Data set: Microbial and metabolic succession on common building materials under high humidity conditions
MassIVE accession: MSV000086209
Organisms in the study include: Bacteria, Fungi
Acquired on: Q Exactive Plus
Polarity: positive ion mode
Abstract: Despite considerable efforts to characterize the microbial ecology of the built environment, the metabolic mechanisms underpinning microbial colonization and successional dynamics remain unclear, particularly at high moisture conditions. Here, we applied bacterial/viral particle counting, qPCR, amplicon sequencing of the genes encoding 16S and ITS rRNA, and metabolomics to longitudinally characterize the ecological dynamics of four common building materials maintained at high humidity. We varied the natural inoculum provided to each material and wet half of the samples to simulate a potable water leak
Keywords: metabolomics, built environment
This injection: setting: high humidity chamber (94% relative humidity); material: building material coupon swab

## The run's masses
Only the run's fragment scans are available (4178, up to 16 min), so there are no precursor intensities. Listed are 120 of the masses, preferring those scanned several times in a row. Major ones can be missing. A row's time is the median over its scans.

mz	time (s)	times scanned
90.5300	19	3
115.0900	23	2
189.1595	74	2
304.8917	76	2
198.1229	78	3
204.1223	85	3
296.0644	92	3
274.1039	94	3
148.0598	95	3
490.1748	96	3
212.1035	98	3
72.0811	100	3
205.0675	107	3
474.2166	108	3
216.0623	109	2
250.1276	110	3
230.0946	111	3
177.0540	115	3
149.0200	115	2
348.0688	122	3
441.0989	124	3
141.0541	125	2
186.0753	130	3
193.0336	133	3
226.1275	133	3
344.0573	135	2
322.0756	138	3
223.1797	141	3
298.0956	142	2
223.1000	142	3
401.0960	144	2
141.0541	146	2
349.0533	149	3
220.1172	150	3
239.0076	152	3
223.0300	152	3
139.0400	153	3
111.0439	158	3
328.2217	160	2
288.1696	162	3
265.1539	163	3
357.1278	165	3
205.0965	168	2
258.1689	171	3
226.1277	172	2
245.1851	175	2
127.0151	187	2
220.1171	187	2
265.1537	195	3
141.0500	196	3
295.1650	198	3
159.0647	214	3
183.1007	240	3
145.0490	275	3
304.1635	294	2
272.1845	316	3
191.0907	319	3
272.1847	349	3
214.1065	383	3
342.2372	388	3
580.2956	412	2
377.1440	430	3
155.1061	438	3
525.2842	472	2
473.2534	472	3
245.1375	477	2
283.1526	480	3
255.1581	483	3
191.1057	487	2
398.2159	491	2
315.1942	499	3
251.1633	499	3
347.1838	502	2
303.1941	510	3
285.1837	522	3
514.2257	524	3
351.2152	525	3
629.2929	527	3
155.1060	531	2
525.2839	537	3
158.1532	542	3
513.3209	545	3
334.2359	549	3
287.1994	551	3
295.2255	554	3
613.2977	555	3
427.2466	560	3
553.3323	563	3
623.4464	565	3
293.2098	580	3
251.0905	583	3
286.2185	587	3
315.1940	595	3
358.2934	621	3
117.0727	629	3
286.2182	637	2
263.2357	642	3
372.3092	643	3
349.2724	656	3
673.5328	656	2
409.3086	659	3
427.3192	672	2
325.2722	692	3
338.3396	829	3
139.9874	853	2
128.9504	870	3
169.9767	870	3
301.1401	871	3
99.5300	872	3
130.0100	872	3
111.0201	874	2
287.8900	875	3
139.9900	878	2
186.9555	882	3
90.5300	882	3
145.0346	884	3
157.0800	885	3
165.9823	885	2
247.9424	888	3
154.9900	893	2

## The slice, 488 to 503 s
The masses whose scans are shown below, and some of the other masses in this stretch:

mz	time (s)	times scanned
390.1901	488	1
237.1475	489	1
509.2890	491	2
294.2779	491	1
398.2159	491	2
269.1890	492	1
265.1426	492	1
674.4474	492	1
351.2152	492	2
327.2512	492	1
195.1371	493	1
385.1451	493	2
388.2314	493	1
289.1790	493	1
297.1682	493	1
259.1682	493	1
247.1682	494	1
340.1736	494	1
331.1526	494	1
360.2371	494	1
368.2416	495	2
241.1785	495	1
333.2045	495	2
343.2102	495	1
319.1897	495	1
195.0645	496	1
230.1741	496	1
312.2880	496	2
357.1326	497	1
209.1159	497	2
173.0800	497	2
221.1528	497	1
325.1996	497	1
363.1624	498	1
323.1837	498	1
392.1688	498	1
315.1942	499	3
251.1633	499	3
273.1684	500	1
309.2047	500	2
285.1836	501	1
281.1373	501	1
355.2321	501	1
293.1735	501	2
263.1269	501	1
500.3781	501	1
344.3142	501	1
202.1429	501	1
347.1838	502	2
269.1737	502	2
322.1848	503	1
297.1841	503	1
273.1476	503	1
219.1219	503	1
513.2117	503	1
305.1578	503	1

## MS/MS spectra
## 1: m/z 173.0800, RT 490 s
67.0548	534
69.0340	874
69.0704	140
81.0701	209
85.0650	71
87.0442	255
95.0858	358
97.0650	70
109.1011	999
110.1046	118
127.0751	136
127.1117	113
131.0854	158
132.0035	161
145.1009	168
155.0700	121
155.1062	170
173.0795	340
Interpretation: The ion is C8H13O4+. (p = 0.99).
Assigned peaks:
  173.0795: C8H13O4+ (precursor)
  155.0700: C8H11O3+
  127.0751: C7H11O2+
  97.0650: C6H9O+
  95.0858: C7H11+
  87.0442: C4H7O2+
  85.0650: C5H9O+
  81.0701: C6H9+
  69.0704: C5H9+
  69.0340: C4H5O+
  67.0548: C5H7+

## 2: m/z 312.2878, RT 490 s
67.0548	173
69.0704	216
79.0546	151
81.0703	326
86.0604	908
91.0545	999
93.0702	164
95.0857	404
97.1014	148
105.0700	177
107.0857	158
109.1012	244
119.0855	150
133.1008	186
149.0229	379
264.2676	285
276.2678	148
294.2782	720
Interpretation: A weak lead: SPB 19:2;O2, C19H37NO2, [M+H]+. (p = 0.85).
Assigned peaks:
  294.2782: C19H36NO+
  276.2678: C19H34N+
  264.2676: C18H34N+
  133.1008: C10H13+
  119.0855: C9H11+
  109.1012: C8H13+
  107.0857: C8H11+
  105.0700: C8H9+
  97.1014: C7H13+
  95.0857: C7H11+
  93.0702: C7H9+
  91.0545: C7H7+
  86.0604: C4H8NO+
  81.0703: C6H9+
  79.0546: C6H7+
  69.0704: C5H9+
  67.0548: C5H7+

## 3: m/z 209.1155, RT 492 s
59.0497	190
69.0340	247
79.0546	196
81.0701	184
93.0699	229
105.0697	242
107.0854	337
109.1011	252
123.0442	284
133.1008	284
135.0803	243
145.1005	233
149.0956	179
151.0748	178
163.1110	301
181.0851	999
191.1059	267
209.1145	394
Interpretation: The ion is C12H17O3+. (p = 1.00).
Assigned peaks:
  209.1145: C12H17O3+ (precursor)
  191.1059: C12H15O2+
  181.0851: C10H13O3+
  163.1110: C11H15O+
  151.0748: C9H11O2+
  149.0956: C10H13O+
  145.1005: C11H13+
  135.0803: C9H11O+
  133.1008: C10H13+
  123.0442: C7H7O2+
  109.1011: C8H13+
  107.0854: C8H11+
  105.0697: C8H9+
  93.0699: C7H9+
  81.0701: C6H9+
  79.0546: C6H7+
  69.0340: C4H5O+
  59.0497: C3H7O+

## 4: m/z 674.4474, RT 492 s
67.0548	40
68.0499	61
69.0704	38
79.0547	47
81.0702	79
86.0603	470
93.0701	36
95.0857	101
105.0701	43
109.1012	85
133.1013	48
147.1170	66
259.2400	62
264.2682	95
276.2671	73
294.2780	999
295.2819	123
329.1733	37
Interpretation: Fragments with one fitting formula: 147.1170 C11H15+, 109.1012 C8H13+, 95.0857 C7H11+, 86.0603 C4H8NO+, 81.0702 C6H9+, 68.0499 C4H6N+. Candidate ion formulas, none certain: C35H64NO11+ 0.09.

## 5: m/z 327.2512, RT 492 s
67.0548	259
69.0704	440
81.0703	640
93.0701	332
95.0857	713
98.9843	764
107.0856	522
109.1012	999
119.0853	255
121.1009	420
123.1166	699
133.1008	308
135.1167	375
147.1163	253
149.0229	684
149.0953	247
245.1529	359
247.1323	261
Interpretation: Likely formula C19H34O4 ([M+H]+, ion C19H35O4+). (p = 0.93).
Assigned peaks:
  149.0953: C10H13O+
  147.1163: C11H15+
  135.1167: C10H15+
  133.1008: C10H13+
  123.1166: C9H15+
  121.1009: C9H13+
  119.0853: C9H11+
  109.1012: C8H13+
  107.0856: C8H11+
  95.0857: C7H11+
  93.0701: C7H9+
  81.0703: C6H9+
  69.0704: C5H9+
  67.0548: C5H7+

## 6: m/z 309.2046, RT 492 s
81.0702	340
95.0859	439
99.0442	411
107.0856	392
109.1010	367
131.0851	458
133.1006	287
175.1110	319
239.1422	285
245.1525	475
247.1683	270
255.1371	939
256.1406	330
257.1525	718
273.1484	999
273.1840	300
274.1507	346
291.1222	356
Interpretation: Ion formula probably C18H29O4+. (p = 0.78).
Assigned peaks:
  273.1840: C18H25O2+
  257.1525: C17H21O2+
  247.1683: C16H23O2+
  245.1525: C16H21O2+
  239.1422: C17H19O+
  175.1110: C12H15O+
  133.1006: C10H13+
  131.0851: C10H11+
  109.1010: C8H13+
  107.0856: C8H11+
  99.0442: C5H7O2+
  95.0859: C7H11+
  81.0702: C6H9+

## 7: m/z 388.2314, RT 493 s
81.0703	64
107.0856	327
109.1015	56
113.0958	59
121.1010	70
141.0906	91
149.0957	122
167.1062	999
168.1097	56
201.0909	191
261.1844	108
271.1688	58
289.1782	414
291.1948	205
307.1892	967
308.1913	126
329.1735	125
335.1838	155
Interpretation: Likely formula C19H30O7 ([M+NH4]+, ion C19H34NO7+). (p = 0.91).
Assigned peaks:
  335.1838: C19H27O5+
  307.1892: C18H27O4+
  291.1948: C18H27O3+
  289.1782: C18H25O3+
  271.1688: C18H23O2+
  261.1844: C17H25O2+
  201.0909: C13H13O2+
  167.1062: C10H15O2+
  149.0957: C10H13O+
  141.0906: C8H13O2+
  121.1010: C9H13+
  113.0958: C7H13O+
  109.1015: C8H13+
  107.0856: C8H11+
  81.0703: C6H9+

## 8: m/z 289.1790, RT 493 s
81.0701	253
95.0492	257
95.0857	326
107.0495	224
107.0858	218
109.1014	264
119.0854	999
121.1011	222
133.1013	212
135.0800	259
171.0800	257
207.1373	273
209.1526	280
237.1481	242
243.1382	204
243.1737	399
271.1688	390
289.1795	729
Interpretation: The ion is C18H25O3+. (p = 0.99).
Assigned peaks:
  289.1795: C18H25O3+ (precursor)
  271.1688: C18H23O2+
  243.1737: C17H23O+
  243.1382: C16H19O2+
  237.1481: C14H21O3+
  209.1526: C13H21O2+
  207.1373: C13H19O2+
  171.0800: C12H11O+
  135.0800: C9H11O+
  133.1013: C10H13+
  121.1011: C9H13+
  119.0854: C9H11+
  109.1014: C8H13+
  107.0858: C8H11+
  107.0495: C7H7O+
  95.0857: C7H11+
  95.0492: C6H7O+
  81.0701: C6H9+

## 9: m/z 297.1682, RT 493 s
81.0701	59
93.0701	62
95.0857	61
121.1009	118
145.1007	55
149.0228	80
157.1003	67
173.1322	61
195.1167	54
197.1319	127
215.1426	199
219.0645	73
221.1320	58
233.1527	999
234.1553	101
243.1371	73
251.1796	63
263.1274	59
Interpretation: Likely formula C16H24O5 ([M+H]+, ion C16H25O5+). (p = 0.91).
Assigned peaks:
  263.1274: C15H19O4+
  243.1371: C16H19O2+
  233.1527: C15H21O2+
  215.1426: C15H19O+
  197.1319: C15H17+
  195.1167: C15H15+
  173.1322: C13H17+
  157.1003: C12H13+
  149.0228: C8H5O3+
  145.1007: C11H13+
  121.1009: C9H13+
  95.0857: C7H11+
  93.0701: C7H9+
  81.0701: C6H9+

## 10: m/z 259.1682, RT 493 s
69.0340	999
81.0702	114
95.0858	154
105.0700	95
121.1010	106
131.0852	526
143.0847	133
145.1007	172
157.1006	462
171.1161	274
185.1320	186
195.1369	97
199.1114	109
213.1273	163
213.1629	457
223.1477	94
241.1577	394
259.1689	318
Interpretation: The ion is C17H23O2+. (p = 1.00).
Assigned peaks:
  259.1689: C17H23O2+ (precursor)
  241.1577: C17H21O+
  223.1477: C17H19+
  213.1629: C16H21+
  213.1273: C15H17O+
  199.1114: C14H15O+
  195.1369: C12H19O2+
  185.1320: C14H17+
  171.1161: C13H15+
  157.1006: C12H13+
  145.1007: C11H13+
  143.0847: C11H11+
  131.0852: C10H11+
  121.1010: C9H13+
  105.0700: C8H9+
  95.0858: C7H11+
  81.0702: C6H9+
  69.0340: C4H5O+

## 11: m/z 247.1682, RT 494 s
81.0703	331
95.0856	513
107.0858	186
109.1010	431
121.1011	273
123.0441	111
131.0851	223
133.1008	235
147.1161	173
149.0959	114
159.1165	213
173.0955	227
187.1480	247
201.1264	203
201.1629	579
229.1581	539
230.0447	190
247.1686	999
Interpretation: The ion is C16H23O2+. (p = 1.00).
Assigned peaks:
  247.1686: C16H23O2+ (precursor)
  229.1581: C16H21O+
  201.1629: C15H21+
  201.1264: C14H17O+
  187.1480: C14H19+
  173.0955: C12H13O+
  159.1165: C12H15+
  149.0959: C10H13O+
  147.1161: C11H15+
  133.1008: C10H13+
  131.0851: C10H11+
  123.0441: C7H7O2+
  121.1011: C9H13+
  109.1010: C8H13+
  107.0858: C8H11+
  95.0856: C7H11+
  81.0703: C6H9+

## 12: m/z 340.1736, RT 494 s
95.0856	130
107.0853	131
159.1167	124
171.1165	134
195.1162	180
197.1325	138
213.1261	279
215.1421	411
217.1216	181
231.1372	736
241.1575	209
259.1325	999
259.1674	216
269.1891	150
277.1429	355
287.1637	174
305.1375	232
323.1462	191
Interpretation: Likely formula C17H22O6 ([M+NH4]+, ion C17H26NO6+). (p = 0.93).
Assigned peaks:
  305.1375: C17H21O5+
  277.1429: C16H21O4+
  259.1325: C16H19O3+
  231.1372: C15H19O2+
  217.1216: C14H17O2+
  215.1421: C15H19O+
  197.1325: C15H17+
  195.1162: C15H15+
  171.1165: C13H15+
  159.1167: C12H15+
  107.0853: C8H11+
  95.0856: C7H11+

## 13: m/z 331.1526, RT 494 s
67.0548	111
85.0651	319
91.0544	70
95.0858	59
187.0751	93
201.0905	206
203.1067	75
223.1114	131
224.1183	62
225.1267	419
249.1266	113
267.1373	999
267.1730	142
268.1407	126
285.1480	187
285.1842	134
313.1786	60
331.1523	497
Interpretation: The ion is C19H23O5+. (p = 1.00).
Assigned peaks:
  331.1523: C19H23O5+ (precursor)
  285.1480: C18H21O3+
  267.1373: C18H19O2+
  249.1266: C18H17O+
  225.1267: C16H17O+
  223.1114: C16H15O+
  203.1067: C13H15O2+
  201.0905: C13H13O2+
  187.0751: C12H11O2+
  95.0858: C7H11+
  91.0544: C7H7+
  85.0651: C5H9O+
  67.0548: C5H7+

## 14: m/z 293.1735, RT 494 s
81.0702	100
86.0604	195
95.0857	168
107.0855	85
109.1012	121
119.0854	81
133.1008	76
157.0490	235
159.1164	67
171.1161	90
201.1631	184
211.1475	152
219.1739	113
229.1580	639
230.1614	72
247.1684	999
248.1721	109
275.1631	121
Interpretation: Likely formula C17H24O4 ([M+H]+, ion C17H25O4+). (p = 0.95).
Possible structures for C17H24O4 [M+H]+ (probability):
  Aquilarabietic acid K, CC1(C(=O)O)CCCC2(C)C3CCC(=O)CC3C(=O)CC12, p=0.40
  CC1(C(=O)O)CCCC2(C)C1CCC13OC1C(=O)CCC23, p=0.06
  CC1(C(=O)O)CCCC2(C)C1CCC1=CC(=O)CCC12O, p=0.05
  something else, p=0.49
Assigned peaks:
  275.1631: C17H23O3+
  247.1684: C16H23O2+
  229.1580: C16H21O+
  219.1739: C15H23O+
  211.1475: C16H19+
  201.1631: C15H21+
  171.1161: C13H15+
  159.1164: C12H15+
  157.0490: C7H9O4+
  133.1008: C10H13+
  119.0854: C9H11+
  109.1012: C8H13+
  107.0855: C8H11+
  95.0857: C7H11+
  81.0702: C6H9+

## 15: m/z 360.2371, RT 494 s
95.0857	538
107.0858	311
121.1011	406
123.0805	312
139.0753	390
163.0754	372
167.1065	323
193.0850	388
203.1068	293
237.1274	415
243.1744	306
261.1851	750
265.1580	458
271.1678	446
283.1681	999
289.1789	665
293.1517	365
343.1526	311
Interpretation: Ion formula probably C18H34NO6+. This spectrum alone may not be enough to confirm it. (p = 0.61).
Assigned peaks:
  289.1789: C18H25O3+
  271.1678: C18H23O2+
  261.1851: C17H25O2+
  243.1744: C17H23O+
  193.0850: C11H13O3+
  167.1065: C10H15O2+
  163.0754: C10H11O2+
  139.0753: C8H11O2+
  123.0805: C8H11O+
  121.1011: C9H13+
  107.0858: C8H11+
  95.0857: C7H11+

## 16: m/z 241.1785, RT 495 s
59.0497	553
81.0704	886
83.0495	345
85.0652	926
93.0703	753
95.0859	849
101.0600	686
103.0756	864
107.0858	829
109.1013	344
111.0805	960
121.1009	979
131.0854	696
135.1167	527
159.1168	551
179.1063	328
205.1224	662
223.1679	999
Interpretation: Likely formula C14H24O3 ([M+H]+, ion C14H25O3+). (p = 0.84).
Assigned peaks:
  179.1063: C11H15O2+
  159.1168: C12H15+
  135.1167: C10H15+
  131.0854: C10H11+
  121.1009: C9H13+
  111.0805: C7H11O+
  109.1013: C8H13+
  107.0858: C8H11+
  103.0756: C5H11O2+
  101.0600: C5H9O2+
  95.0859: C7H11+
  93.0703: C7H9+
  85.0652: C5H9O+
  83.0495: C5H7O+
  81.0704: C6H9+
  59.0497: C3H7O+

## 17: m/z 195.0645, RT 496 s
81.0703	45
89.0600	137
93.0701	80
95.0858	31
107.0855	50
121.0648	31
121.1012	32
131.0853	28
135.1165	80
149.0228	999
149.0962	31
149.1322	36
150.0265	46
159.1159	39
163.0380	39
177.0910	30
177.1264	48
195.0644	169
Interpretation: The ion is C10H11O4+. (p = 0.99).
Assigned peaks:
  195.0644: C10H11O4+ (precursor)
  149.0228: C8H5O3+
  107.0855: C8H11+
  93.0701: C7H9+
  81.0703: C6H9+

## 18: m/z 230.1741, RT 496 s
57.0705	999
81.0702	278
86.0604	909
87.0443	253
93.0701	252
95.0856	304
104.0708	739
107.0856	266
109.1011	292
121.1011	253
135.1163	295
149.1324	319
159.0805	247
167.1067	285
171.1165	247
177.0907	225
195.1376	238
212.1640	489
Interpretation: The ion is C12H24NO3+. (p = 0.99).
Assigned peaks:
  212.1640: C12H22NO2+
  195.1376: C12H19O2+
  167.1067: C10H15O2+
  149.1324: C11H17+
  135.1163: C10H15+
  121.1011: C9H13+
  109.1011: C8H13+
  107.0856: C8H11+
  95.0856: C7H11+
  93.0701: C7H9+
  87.0443: C4H7O2+
  81.0702: C6H9+
  57.0705: C4H9+

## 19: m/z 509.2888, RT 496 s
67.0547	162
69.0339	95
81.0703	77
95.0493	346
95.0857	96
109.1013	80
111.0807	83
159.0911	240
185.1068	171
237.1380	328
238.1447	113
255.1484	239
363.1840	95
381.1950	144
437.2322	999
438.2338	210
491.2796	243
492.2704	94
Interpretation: Ion formula probably C32H37N4O2+. (p = 0.79).
Assigned peaks:
  491.2796: C32H35N4O+
  437.2322: C28H29N4O+
  381.1950: C26H25N2O+
  363.1840: C26H23N2+
  255.1484: C16H19N2O+
  237.1380: C16H17N2+
  185.1068: C12H13N2+
  159.0911: C10H11N2+
  111.0807: C7H11O+
  109.1013: C8H13+
  95.0857: C7H11+
  95.0493: C6H7O+
  81.0703: C6H9+
  69.0339: C4H5O+
  67.0547: C5H7+

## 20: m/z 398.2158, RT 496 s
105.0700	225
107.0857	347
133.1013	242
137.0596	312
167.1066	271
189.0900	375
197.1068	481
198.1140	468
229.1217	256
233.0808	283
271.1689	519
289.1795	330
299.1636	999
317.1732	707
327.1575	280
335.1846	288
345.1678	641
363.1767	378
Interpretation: Likely formula C20H28O7 ([M+NH4]+, ion C20H32NO7+). (p = 0.96).
Assigned peaks:
  345.1678: C20H25O5+
  335.1846: C19H27O5+
  327.1575: C20H23O4+
  317.1732: C19H25O4+
  299.1636: C19H23O3+
  289.1795: C18H25O3+
  271.1689: C18H23O2+
  189.0900: C12H13O2+
  167.1066: C10H15O2+
  137.0596: C8H9O2+
  133.1013: C10H13+
  107.0857: C8H11+
  105.0700: C8H9+

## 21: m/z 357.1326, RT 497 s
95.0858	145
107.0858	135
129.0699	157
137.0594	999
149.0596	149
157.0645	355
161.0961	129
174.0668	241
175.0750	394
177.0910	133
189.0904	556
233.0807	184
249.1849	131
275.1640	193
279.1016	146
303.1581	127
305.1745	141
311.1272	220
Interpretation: Likely formula C20H20O6 ([M+H]+, ion C20H21O6+). (p = 0.86).
Possible structures (probability):
  Conidendrin, COc1cc(C2c3cc(O)c(OC)cc3CC3C(=O)OCC32)ccc1O as [M+H]+, p=0.45
  Nortrachelogenin, COc1cc(CC2COC(=O)C2(O)Cc2ccc(O)c(OC)c2)ccc1O as [M+H-H2O]+, p=0.26
  3,4-bis[(4-hydroxy-3-methoxyphenyl)methyl]-2H-furan-5-one, COc1cc(CC2=C(Cc3ccc(O)c(OC)c3)C(=O)OC2)ccc1O as [M+H]+, p=0.08
  something else, p=0.21
Assigned peaks:
  311.1272: C19H19O4+
  279.1016: C18H15O3+
  233.0807: C13H13O4+
  189.0904: C12H13O2+
  177.0910: C11H13O2+
  175.0750: C11H11O2+
  174.0668: C11H10O2+•
  161.0961: C11H13O+
  157.0645: C11H9O+
  149.0596: C9H9O2+
  137.0594: C8H9O2+
  129.0699: C10H9+
  107.0858: C8H11+
  95.0858: C7H11+

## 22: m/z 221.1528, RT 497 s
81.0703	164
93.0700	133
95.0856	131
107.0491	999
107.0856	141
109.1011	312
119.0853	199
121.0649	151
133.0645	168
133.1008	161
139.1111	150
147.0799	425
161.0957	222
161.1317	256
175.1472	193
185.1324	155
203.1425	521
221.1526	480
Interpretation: The ion is C14H21O2+. (p = 1.00).
Assigned peaks:
  221.1526: C14H21O2+ (precursor)
  203.1425: C14H19O+
  185.1324: C14H17+
  175.1472: C13H19+
  161.1317: C12H17+
  161.0957: C11H13O+
  147.0799: C10H11O+
  139.1111: C9H15O+
  133.1008: C10H13+
  133.0645: C9H9O+
  121.0649: C8H9O+
  119.0853: C9H11+
  109.1011: C8H13+
  107.0856: C8H11+
  107.0491: C7H7O+
  95.0856: C7H11+
  93.0700: C7H9+
  81.0703: C6H9+

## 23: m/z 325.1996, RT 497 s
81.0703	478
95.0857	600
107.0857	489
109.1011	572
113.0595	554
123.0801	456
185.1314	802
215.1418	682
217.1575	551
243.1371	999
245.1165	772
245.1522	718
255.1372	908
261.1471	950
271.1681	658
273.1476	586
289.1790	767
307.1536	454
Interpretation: The ion is C18H29O5+. (p = 0.95).
Assigned peaks:
  289.1790: C18H25O3+
  273.1476: C17H21O3+
  271.1681: C18H23O2+
  261.1471: C16H21O3+
  255.1372: C17H19O2+
  245.1522: C16H21O2+
  245.1165: C15H17O3+
  243.1371: C16H19O2+
  217.1575: C15H21O+
  215.1418: C15H19O+
  123.0801: C8H11O+
  113.0595: C6H9O2+
  109.1011: C8H13+
  107.0857: C8H11+
  95.0857: C7H11+
  81.0703: C6H9+

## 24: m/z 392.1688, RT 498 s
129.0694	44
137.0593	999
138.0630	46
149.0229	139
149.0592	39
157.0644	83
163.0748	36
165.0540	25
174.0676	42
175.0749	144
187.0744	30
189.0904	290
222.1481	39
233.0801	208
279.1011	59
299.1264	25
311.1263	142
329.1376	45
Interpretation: [M+NH4]+ of C20H22O7. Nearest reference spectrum Nortrachelogenin, COc1cc(CC2COC(=O)C2(O)Cc2ccc(O)c(OC)c2)ccc1O; the fit is partial, so an isomer is as likely. Belongs to Furanoid lignans.
Assigned peaks:
  329.1376: C19H21O5+
  311.1263: C19H19O4+
  279.1011: C18H15O3+
  233.0801: C13H13O4+
  189.0904: C12H13O2+
  187.0744: C12H11O2+
  175.0749: C11H11O2+
  163.0748: C10H11O2+
  157.0644: C11H9O+
  149.0592: C9H9O2+
  137.0593: C8H9O2+
  129.0694: C10H9+

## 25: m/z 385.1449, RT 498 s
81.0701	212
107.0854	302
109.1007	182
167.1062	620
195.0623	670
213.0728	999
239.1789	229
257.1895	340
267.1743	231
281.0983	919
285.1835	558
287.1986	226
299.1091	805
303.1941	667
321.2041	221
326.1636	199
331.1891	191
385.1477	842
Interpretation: Ion formula probably C16H26NaO9+. (p = 0.69).
Assigned peaks:
  385.1477: C16H26NaO9+ (precursor)
  299.1091: C12H20NaO7+
  281.0983: C12H18NaO6+
  213.0728: C8H14NaO5+
  195.0623: C8H12NaO4+
  167.1062: C10H15O2+
  109.1007: C8H13+
  107.0854: C8H11+
  81.0701: C6H9+

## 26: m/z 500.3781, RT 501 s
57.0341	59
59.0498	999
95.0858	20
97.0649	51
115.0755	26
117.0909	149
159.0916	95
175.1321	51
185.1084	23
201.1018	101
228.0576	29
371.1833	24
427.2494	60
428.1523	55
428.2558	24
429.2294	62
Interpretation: [M+NH4]+ of C24H50O9, probably PPG (8), CC(O)COC(C)COC(C)COC(C)COC(C)COC(C)COC(C)COC(C)CO. (p = 0.75). Likely class: Organooxygen compounds.
Possible structures for C24H50O9 [M+NH4]+ (probability):
  PPG (8), CC(O)COC(C)COC(C)COC(C)COC(C)COC(C)COC(C)COC(C)CO, p=0.75
  something else, p=0.25
Assigned peaks:
  175.1321: C9H19O3+
  117.0909: C6H13O2+
  97.0649: C6H9O+
  59.0498: C3H7O+
  57.0341: C3H5O+

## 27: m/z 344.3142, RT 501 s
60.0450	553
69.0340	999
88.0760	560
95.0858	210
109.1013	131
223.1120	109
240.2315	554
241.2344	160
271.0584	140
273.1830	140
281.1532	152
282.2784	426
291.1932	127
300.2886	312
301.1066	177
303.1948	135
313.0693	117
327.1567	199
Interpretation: Likely formula C20H41NO3 ([M+H]+, ion C20H42NO3+). (p = 0.77).
Assigned peaks:
  300.2886: C18H38NO2+
  282.2784: C18H36NO+
  240.2315: C15H30NO+
  109.1013: C8H13+
  95.0858: C7H11+
  88.0760: C4H10NO+
  69.0340: C4H5O+
  60.0450: C2H6NO+

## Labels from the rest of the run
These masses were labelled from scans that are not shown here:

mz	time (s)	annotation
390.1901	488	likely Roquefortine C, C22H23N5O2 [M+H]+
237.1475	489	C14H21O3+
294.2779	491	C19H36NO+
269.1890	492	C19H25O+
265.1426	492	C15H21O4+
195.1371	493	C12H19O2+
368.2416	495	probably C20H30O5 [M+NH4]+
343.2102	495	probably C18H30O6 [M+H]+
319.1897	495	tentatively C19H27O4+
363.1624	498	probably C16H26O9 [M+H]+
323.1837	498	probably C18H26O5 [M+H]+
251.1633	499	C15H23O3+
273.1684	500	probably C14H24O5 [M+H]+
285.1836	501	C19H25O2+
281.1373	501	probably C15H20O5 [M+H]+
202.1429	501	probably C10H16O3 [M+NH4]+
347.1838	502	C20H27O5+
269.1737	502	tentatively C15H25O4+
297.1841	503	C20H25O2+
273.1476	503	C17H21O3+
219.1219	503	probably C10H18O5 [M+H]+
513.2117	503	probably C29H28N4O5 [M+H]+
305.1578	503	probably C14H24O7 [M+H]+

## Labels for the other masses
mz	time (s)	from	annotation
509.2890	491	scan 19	tentatively C32H37N4O2+
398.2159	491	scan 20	probably C20H28O7 [M+NH4]+
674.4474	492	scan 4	unknown
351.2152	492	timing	probably [M+H]+ of the molecule that gives 368.2416 (C20H30O5)
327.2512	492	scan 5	probably C19H34O4 [M+H]+
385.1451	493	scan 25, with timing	probably [M+Na]+ of the molecule that gives 363.1624 (C16H26O9)
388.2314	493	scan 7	probably C19H30O7 [M+NH4]+
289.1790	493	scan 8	C18H25O3+
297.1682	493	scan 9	probably C16H24O5 [M+H]+
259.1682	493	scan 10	C17H23O2+
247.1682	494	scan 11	C16H23O2+
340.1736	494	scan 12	probably C17H22O6 [M+NH4]+
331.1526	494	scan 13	C19H23O5+
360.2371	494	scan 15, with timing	probably [M+NH4]+ of the molecule that gives 343.2102 (C18H30O6)
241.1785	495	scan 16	probably C14H24O3 [M+H]+
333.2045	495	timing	probably [M+H-H2O]+ of the molecule that gives 368.2416 (C20H30O5)
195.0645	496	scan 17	C10H11O4+
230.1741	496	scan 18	C12H24NO3+
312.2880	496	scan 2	tentatively SPB 19:2;O2, C19H37NO2 [M+H]+
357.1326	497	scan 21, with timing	probably [M+H-H2O]+ of the molecule that gives 392.1688 (tentatively Nortrachelogenin or an isomer)
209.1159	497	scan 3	C12H17O3+
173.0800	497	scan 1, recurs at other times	C8H13O4+ (perhaps background, or a peak's tail)
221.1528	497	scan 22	C14H21O2+
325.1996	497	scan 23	C18H29O5+
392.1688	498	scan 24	tentatively Nortrachelogenin or an isomer, C20H22O7 [M+NH4]+
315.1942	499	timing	probably [M+H-2H2O]+ of the molecule that gives 368.2416 (C20H30O5)
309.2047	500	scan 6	tentatively C18H29O4+
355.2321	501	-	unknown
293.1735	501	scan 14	probably C17H24O4 [M+H]+
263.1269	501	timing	probably [M+H-H2O]+ of the molecule that gives 281.1373 (C15H20O5)
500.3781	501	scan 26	likely PPG (8), C24H50O9 [M+NH4]+, usually a lab contaminant
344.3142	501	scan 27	probably C20H41NO3 [M+H]+
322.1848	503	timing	probably [M+NH4]+ of the molecule that gives 305.1578 (C14H24O7)

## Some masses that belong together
- At 495 s, 4 masses probably come from one molecule, C20H30O5: 368.2416 [M+NH4]+, 351.2152 [M+H]+, 333.2045 [M+H-H2O]+ and 315.1942 [M+H-2H2O]+.
- At 495 s, 2 masses probably come from one molecule, C18H30O6: 343.2102 [M+H]+ and 360.2371 [M+NH4]+.
- At 498 s, 2 masses probably come from one molecule, C16H26O9: 363.1624 [M+H]+ and 385.1451 [M+Na]+.
- At 498 s, 2 masses probably come from one molecule, tentatively Nortrachelogenin or an isomer (C20H22O7): 392.1688 [M+NH4]+ and 357.1326 [M+H-H2O]+.
- At 501 s, 2 masses probably come from one molecule, C15H20O5: 281.1373 [M+H]+ and 263.1269 [M+H-H2O]+.
- At 503 s, 2 masses probably come from one molecule, C14H24O7: 305.1578 [M+H]+ and 322.1848 [M+NH4]+.